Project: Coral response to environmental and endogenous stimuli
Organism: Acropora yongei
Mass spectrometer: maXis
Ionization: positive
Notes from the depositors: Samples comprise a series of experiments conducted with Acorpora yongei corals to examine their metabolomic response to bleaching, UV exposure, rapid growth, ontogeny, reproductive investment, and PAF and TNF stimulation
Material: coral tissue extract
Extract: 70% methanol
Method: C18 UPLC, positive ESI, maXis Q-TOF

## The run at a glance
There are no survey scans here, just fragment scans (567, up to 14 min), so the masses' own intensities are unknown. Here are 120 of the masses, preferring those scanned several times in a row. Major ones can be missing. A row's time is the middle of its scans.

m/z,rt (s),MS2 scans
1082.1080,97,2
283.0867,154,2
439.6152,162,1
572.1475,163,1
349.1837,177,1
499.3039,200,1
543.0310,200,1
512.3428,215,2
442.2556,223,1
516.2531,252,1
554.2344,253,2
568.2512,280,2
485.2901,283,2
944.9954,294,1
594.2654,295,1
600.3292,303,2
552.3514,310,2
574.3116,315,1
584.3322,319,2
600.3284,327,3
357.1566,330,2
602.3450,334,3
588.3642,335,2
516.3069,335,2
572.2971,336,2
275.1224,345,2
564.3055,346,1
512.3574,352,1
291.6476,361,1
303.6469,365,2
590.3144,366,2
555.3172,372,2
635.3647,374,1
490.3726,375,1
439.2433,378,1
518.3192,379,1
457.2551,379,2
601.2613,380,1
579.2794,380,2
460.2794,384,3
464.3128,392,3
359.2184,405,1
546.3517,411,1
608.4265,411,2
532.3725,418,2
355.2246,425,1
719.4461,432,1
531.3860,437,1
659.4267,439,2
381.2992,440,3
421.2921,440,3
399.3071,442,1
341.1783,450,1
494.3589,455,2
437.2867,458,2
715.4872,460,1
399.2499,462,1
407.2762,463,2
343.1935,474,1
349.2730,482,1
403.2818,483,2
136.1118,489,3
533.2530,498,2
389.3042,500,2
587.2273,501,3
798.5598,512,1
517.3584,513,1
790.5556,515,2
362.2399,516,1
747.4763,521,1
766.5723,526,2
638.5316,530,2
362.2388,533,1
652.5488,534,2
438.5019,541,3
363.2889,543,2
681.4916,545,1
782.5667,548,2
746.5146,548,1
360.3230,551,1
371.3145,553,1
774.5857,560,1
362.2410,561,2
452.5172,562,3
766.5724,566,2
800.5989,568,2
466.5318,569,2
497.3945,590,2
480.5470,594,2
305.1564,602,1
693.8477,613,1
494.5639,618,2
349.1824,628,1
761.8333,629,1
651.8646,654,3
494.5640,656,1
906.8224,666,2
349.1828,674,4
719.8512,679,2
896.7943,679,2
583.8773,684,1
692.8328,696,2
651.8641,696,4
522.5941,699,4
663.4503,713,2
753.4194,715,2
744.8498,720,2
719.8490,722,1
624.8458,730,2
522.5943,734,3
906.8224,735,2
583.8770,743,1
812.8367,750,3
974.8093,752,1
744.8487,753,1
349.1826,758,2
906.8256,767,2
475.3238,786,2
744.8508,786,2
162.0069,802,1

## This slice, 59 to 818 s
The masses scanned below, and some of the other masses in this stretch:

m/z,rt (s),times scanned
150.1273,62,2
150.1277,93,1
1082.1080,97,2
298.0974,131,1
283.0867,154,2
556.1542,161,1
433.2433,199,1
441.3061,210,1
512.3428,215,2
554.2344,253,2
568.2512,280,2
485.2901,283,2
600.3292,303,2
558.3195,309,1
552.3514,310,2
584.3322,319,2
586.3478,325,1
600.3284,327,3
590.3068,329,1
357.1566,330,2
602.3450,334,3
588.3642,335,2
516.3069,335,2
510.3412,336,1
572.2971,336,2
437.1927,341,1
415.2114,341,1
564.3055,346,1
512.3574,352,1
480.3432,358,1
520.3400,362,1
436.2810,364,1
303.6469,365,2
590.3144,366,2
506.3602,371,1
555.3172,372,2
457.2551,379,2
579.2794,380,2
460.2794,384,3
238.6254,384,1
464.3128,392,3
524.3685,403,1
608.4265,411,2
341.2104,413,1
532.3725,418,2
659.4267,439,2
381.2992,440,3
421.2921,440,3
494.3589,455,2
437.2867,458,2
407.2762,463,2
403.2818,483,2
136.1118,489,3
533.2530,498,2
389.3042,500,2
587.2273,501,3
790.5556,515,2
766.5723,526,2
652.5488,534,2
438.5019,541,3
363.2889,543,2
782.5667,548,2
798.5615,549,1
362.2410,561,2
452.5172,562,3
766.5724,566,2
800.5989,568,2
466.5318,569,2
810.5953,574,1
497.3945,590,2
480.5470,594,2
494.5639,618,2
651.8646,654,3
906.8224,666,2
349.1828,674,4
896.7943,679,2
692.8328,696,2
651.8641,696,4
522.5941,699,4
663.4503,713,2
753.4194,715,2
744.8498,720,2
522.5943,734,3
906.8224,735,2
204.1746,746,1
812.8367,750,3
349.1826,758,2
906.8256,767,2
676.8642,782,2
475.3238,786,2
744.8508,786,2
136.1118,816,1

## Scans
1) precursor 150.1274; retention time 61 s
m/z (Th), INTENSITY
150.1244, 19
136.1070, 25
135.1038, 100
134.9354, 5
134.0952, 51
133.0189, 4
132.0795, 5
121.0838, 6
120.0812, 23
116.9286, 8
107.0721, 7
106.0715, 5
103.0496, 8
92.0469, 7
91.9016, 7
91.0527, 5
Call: Best ion formula, uncertain: C10H16N+. A better scan would help confirm this.

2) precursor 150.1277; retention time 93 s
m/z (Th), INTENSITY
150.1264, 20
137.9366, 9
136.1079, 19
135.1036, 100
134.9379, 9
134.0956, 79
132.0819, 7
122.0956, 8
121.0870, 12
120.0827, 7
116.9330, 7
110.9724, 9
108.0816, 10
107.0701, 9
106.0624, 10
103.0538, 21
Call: Best ion formula, uncertain: C10H16N+. A better scan would help confirm this.

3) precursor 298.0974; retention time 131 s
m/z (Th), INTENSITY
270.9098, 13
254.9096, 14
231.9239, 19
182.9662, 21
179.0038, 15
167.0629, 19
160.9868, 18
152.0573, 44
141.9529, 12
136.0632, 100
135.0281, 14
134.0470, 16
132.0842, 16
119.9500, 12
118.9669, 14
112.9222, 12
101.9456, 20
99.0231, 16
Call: Best ion formula, uncertain: C11H16N5O3S+. A better scan would help confirm this.

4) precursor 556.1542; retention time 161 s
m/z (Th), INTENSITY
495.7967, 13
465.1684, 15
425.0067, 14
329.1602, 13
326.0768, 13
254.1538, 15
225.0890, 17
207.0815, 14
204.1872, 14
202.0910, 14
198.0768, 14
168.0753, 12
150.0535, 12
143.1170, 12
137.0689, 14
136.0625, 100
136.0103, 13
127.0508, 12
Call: Best ion formula, uncertain: C20H27N7O10P+.
Ranked candidates for C20H26N7O10P [M+H]+:
Cc1cn(C2CC(OP(=O)(O)OCC3OC(n4cnc5c(N)ncnc54)CC3O)C(CO)O2)c(=O)[nH]c1=O: 0.45
none of these: 0.55

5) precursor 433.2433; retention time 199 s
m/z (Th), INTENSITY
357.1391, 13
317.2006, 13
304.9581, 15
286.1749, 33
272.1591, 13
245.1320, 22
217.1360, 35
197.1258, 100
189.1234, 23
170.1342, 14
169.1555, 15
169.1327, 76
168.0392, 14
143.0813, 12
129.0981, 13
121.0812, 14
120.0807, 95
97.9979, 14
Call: Best ion formula, uncertain: C22H33N4O5+.

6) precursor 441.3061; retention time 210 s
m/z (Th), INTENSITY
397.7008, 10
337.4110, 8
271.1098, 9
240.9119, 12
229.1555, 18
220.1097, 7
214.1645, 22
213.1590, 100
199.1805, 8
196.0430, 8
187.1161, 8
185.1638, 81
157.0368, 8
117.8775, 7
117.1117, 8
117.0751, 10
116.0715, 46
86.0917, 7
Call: Ion C22H41N4O5+, likely [M+H]+ of C22H40N4O5; structure open. A better scan would help confirm this.

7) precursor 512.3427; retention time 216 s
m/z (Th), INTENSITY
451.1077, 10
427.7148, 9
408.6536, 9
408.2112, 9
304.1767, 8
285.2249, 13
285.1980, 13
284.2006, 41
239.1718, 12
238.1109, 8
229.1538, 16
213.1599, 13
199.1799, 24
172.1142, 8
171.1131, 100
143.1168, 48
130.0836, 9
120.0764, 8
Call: Ion C25H46N5O6+, likely [M+H]+ of C25H45N5O6; structure open. A better scan would help confirm this.

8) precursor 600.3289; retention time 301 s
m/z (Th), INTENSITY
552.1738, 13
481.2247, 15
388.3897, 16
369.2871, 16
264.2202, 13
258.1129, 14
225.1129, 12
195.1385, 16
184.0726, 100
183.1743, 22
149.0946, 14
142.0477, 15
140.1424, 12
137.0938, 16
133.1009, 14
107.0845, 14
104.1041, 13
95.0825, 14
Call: Assigned product ions: 388.3897 C27H50N+, 195.1385 C12H19O2+, 184.0726 C5H15NO4P+, 183.1743 C12H23O+. Best ion formula, uncertain: C30H51NO9P+.

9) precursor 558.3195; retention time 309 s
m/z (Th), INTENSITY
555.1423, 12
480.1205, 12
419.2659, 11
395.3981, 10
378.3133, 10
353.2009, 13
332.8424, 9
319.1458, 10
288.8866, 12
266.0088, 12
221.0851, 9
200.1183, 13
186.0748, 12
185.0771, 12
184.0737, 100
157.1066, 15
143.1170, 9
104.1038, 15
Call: Best ion formula, uncertain: C28H49NO8P+.

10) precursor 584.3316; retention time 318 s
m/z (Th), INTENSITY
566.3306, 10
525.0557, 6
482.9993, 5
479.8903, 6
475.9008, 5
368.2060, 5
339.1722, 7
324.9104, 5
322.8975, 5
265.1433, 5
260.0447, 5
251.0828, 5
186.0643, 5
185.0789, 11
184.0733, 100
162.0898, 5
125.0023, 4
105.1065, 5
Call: Tentatively the lipid PC 22:4;O (C30H52NO9P, [M+H-H2O]+). A better scan would help confirm this.

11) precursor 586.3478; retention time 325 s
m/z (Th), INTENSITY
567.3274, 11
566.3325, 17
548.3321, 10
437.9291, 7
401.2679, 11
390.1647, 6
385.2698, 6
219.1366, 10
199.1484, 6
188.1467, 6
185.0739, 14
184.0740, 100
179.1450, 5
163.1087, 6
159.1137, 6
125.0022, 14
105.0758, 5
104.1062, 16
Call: Assigned product ions: 548.3321 C27H51NO8P+, 219.1366 C14H19O2+, 104.1062 C5H14NO+. Ion C30H53NO8P+, likely [M+H]+ of C30H52NO8P; structure open.

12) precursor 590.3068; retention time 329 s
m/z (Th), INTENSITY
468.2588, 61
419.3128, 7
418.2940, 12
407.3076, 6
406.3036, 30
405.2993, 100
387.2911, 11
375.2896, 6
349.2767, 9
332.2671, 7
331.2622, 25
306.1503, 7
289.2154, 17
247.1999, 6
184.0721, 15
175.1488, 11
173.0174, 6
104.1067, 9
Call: Likely the lipid PS 22:3 (C28H48NO10P, [M+H]+).

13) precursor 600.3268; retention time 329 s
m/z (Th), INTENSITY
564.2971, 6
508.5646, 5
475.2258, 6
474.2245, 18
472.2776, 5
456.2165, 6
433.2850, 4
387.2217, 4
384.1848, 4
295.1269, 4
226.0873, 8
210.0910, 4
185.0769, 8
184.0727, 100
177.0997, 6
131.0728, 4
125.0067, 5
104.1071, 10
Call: Best ion formula, uncertain: C30H51NO9P+.

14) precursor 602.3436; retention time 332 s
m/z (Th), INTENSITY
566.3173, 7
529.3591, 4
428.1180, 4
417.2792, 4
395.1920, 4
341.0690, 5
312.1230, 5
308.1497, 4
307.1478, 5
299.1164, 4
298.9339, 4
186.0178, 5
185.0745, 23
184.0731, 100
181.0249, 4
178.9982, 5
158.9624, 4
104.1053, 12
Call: Tentatively the lipid PC 22:4;O (C30H52NO9P, [M+H]+).

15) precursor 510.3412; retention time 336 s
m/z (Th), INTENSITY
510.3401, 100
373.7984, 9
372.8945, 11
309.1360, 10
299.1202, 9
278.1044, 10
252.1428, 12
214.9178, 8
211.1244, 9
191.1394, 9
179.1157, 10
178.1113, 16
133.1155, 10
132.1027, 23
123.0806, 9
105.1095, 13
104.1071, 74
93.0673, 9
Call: Peaks explained: 132.1027 C6H14NO2+, 104.1071 C5H14NO+. Best ion formula, uncertain: C28H48NO7+.

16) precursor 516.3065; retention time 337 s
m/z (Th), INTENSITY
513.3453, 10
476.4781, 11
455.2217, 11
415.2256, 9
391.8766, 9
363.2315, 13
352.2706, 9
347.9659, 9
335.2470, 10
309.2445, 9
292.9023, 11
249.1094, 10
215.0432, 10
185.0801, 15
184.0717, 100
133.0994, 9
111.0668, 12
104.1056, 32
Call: Tentatively the lipid LPC 18:4 (C26H46NO7P, [M+H]+). A better scan would help confirm this.

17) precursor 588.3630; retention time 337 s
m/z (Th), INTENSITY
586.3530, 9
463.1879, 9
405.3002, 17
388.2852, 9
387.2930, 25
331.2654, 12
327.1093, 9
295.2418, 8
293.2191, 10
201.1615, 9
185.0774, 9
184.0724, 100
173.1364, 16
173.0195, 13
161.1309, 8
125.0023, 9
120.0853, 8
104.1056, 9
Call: Tentatively the lipid PC 22:3 (C30H54NO8P, [M+H]+). A better scan would help confirm this.

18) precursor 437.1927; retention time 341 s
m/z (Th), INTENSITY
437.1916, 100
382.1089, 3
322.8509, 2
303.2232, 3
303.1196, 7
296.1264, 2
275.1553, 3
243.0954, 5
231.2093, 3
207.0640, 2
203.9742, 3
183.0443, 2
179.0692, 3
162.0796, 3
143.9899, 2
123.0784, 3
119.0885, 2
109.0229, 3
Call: Best ion formula, uncertain: C24H30NaO6+. This ion alone may not settle the call.

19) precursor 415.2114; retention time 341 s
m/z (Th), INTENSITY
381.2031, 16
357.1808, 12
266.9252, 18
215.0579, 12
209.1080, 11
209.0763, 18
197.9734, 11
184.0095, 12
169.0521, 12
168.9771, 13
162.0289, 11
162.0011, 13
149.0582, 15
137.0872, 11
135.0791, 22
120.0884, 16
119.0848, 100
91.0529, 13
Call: Best ion formula, uncertain: C24H31O6+. Much of the strong signal is not assigned to this ion.

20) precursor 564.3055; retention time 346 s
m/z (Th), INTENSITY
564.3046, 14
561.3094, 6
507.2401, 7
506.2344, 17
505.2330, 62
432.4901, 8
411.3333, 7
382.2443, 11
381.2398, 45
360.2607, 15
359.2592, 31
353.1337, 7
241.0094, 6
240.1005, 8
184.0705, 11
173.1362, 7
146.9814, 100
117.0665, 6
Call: Precursor loses C3H9N to 505.2330. Assigned product ions: 505.2330 C25H39NaO7P+, 146.9814 C2H5NaO4P+. Likely the lipid LPC 20:5 (C28H48NO7P, [M+Na]+).

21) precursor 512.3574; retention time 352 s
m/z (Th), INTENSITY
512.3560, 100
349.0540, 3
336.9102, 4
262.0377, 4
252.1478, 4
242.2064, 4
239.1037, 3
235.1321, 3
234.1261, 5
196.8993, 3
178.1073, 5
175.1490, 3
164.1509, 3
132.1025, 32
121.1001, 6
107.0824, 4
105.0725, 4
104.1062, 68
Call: Fragments: 132.1025 C6H14NO2+, 104.1062 C5H14NO+. [M+H]+ of C28H49NO7; a weak lead is LDGCC 18:3, CCC=CCC=CCC=CCCCCCCCC(=O)OCC(O)COC(OCC[N+](C)(C)C)C(=O)[O-] or something close to it.
Ranked candidates for C28H49NO7 [M+H]+:
LDGCC 18:3, CCC=CCC=CCC=CCCCCCCCC(=O)OCC(O)COC(OCC[N+](C)(C)C)C(=O)[O-]: 0.40
none of these: 0.60

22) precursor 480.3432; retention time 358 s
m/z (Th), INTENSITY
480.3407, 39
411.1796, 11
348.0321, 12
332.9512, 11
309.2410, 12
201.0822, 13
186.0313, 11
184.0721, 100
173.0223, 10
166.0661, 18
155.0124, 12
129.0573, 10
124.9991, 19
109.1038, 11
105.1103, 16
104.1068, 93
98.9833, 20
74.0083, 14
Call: Fragments: 184.0721 C5H15NO4P+, 104.1068 C5H14NO+. Tentatively the lipid LPC O-16:1 (C24H50NO6P, [M+H]+).

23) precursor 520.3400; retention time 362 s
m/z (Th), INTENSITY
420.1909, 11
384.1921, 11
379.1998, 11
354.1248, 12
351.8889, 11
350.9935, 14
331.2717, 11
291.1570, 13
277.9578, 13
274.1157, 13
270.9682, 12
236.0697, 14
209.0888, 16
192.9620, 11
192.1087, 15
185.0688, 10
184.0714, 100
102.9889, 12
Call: Best ion formula, uncertain: C26H51NO7P+. Likely class: Glycerophospholipids.

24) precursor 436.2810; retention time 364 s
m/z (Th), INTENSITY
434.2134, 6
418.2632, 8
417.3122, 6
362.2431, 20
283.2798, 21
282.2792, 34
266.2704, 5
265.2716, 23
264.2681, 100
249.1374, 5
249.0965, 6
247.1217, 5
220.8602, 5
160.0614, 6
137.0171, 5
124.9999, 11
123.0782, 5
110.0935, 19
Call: Best ion formula, uncertain: C21H43NO6P+. A better scan would help confirm this.

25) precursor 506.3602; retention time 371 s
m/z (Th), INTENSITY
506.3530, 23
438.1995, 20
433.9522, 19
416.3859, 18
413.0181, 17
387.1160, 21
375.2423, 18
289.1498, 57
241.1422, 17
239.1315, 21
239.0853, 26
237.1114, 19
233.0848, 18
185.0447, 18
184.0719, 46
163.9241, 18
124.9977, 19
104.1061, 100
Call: Tentatively the lipid LPC 18:0 (C26H54NO7P, [M+H-H2O]+).

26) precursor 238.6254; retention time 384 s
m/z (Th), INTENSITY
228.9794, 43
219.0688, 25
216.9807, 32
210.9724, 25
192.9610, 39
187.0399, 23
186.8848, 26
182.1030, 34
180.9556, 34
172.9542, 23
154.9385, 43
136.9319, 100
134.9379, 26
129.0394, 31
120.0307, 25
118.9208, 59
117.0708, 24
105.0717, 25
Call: Likely inorganic or metal-containing ion. A better scan would help confirm this.

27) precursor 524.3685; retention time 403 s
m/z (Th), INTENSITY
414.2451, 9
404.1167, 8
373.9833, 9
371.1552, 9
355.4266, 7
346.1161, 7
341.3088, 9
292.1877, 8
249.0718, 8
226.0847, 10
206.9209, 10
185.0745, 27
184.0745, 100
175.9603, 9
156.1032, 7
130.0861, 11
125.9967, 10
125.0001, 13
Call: Best ion formula, uncertain: C26H55NO7P+.

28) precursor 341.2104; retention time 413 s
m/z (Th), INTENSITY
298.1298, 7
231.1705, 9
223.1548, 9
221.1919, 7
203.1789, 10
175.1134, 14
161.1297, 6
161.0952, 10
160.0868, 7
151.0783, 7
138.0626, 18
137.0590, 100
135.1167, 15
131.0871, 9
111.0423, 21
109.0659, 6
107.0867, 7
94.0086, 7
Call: Best ion formula, uncertain: C20H30NaO3+. This ion alone may not settle the call.

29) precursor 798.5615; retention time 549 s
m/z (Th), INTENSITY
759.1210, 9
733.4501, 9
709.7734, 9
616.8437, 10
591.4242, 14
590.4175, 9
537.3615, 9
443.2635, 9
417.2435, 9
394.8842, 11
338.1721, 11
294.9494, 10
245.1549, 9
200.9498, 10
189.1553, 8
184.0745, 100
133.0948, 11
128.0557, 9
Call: Best ion formula, uncertain: C44H81NO9P+.

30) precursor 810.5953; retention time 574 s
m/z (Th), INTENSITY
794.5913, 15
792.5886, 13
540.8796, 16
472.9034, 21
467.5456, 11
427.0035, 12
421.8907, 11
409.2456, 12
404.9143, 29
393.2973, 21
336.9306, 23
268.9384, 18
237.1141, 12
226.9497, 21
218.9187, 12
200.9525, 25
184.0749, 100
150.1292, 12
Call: Assigned ions: 792.5886 C46H83NO7P+, 393.2973 C24H41O4+, 150.1292 C10H16N+. Likely the lipid PC 38:4 (C46H84NO8P, [M+H]+). Much of the strong signal is not assigned to this ion.

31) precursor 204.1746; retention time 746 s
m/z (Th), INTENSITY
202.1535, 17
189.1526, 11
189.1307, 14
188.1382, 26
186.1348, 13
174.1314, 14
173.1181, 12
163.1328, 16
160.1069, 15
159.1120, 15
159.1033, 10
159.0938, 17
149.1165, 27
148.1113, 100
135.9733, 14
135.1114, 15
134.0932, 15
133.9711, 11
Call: Precursor loses C4H8 to 148.1113. Best ion formula, uncertain: C14H22N+. Much of the strong signal is not assigned to this ion.

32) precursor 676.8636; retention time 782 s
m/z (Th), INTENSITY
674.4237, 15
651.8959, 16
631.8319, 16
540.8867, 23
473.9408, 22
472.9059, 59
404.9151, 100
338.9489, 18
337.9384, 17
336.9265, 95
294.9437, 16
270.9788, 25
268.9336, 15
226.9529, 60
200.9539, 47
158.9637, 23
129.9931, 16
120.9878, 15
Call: Likely inorganic or metal-containing ion. A better scan would help confirm this.

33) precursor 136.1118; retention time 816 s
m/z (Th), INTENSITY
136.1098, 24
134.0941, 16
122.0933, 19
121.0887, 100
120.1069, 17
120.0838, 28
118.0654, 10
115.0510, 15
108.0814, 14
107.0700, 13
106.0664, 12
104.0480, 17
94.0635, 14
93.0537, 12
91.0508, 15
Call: Precursor loses C3H6 to 94.0635. Composition C9H14N+; not identified further. A better scan would help confirm this.

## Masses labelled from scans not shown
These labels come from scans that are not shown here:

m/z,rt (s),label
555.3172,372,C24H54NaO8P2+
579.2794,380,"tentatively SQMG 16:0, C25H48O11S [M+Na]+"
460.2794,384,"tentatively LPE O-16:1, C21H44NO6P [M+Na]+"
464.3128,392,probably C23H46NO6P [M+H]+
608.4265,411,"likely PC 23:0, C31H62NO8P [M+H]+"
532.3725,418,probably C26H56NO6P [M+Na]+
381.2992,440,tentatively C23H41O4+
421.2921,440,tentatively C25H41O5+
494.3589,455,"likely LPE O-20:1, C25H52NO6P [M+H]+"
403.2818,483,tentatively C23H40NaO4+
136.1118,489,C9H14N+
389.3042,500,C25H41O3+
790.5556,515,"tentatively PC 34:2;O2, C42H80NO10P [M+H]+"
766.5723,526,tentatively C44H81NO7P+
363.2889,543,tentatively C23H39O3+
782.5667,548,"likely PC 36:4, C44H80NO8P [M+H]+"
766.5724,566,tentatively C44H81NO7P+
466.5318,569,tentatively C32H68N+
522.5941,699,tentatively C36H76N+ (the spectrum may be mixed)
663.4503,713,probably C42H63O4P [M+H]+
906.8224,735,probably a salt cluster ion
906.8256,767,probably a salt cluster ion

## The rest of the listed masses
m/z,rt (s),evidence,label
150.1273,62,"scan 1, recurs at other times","tentatively C10H16N+ (perhaps background, or a peak's tail)"
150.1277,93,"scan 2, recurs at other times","tentatively C10H16N+ (perhaps background, or a peak's tail)"
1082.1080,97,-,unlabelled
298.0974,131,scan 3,tentatively C11H16N5O3S+
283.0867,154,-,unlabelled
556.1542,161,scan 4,tentatively C20H27N7O10P+
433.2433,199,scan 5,tentatively C22H33N4O5+
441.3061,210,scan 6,probably C22H40N4O5 [M+H]+
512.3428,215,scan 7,probably C25H45N5O6 [M+H]+
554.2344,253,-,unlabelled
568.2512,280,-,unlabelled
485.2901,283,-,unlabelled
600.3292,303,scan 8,tentatively C30H51NO9P+
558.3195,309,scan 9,tentatively C28H49NO8P+
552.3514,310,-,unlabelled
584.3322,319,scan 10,"tentatively PC 22:4;O, C30H52NO9P [M+H-H2O]+"
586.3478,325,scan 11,probably C30H52NO8P [M+H]+
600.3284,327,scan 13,tentatively C30H51NO9P+
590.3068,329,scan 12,"likely PS 22:3, C28H48NO10P [M+H]+"
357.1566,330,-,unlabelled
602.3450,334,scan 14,"tentatively PC 22:4;O, C30H52NO9P [M+H]+"
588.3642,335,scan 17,"tentatively PC 22:3, C30H54NO8P [M+H]+"
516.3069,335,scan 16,"tentatively LPC 18:4, C26H46NO7P [M+H]+"
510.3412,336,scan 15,tentatively C28H48NO7+
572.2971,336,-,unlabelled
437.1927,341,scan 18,tentatively C24H30NaO6+
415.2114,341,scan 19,tentatively C24H31O6+ (the spectrum may be mixed)
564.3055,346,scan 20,"likely LPC 20:5, C28H48NO7P [M+Na]+"
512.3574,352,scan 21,"tentatively LDGCC 18:3 or an isomer, C28H49NO7 [M+H]+"
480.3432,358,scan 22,"tentatively LPC O-16:1, C24H50NO6P [M+H]+"
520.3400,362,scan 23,tentatively C26H51NO7P+
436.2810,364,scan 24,tentatively C21H43NO6P+
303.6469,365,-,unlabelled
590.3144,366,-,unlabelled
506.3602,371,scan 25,"tentatively LPC 18:0, C26H54NO7P [M+H-H2O]+"
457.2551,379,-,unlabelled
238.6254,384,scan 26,probably an inorganic or metal-containing ion
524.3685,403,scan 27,tentatively C26H55NO7P+
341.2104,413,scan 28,tentatively C20H30NaO3+
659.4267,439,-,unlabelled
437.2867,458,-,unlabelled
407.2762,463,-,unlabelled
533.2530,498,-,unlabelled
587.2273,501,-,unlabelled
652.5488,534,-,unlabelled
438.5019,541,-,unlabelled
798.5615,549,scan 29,tentatively C44H81NO9P+
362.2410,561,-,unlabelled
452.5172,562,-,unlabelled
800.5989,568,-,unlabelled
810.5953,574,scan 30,"likely PC 38:4, C46H84NO8P [M+H]+ (the spectrum may be mixed)"
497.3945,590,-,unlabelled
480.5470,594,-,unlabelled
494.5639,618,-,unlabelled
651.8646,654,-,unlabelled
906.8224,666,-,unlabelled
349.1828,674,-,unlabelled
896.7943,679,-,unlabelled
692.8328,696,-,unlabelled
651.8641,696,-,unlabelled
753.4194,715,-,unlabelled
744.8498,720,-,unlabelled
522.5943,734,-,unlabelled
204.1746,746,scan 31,tentatively C14H22N+ (the spectrum may be mixed)
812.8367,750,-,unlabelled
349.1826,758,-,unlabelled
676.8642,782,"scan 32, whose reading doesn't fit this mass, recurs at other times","unlabelled (perhaps background, or a peak's tail)"
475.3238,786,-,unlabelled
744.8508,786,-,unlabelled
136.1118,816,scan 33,probably C9H14N+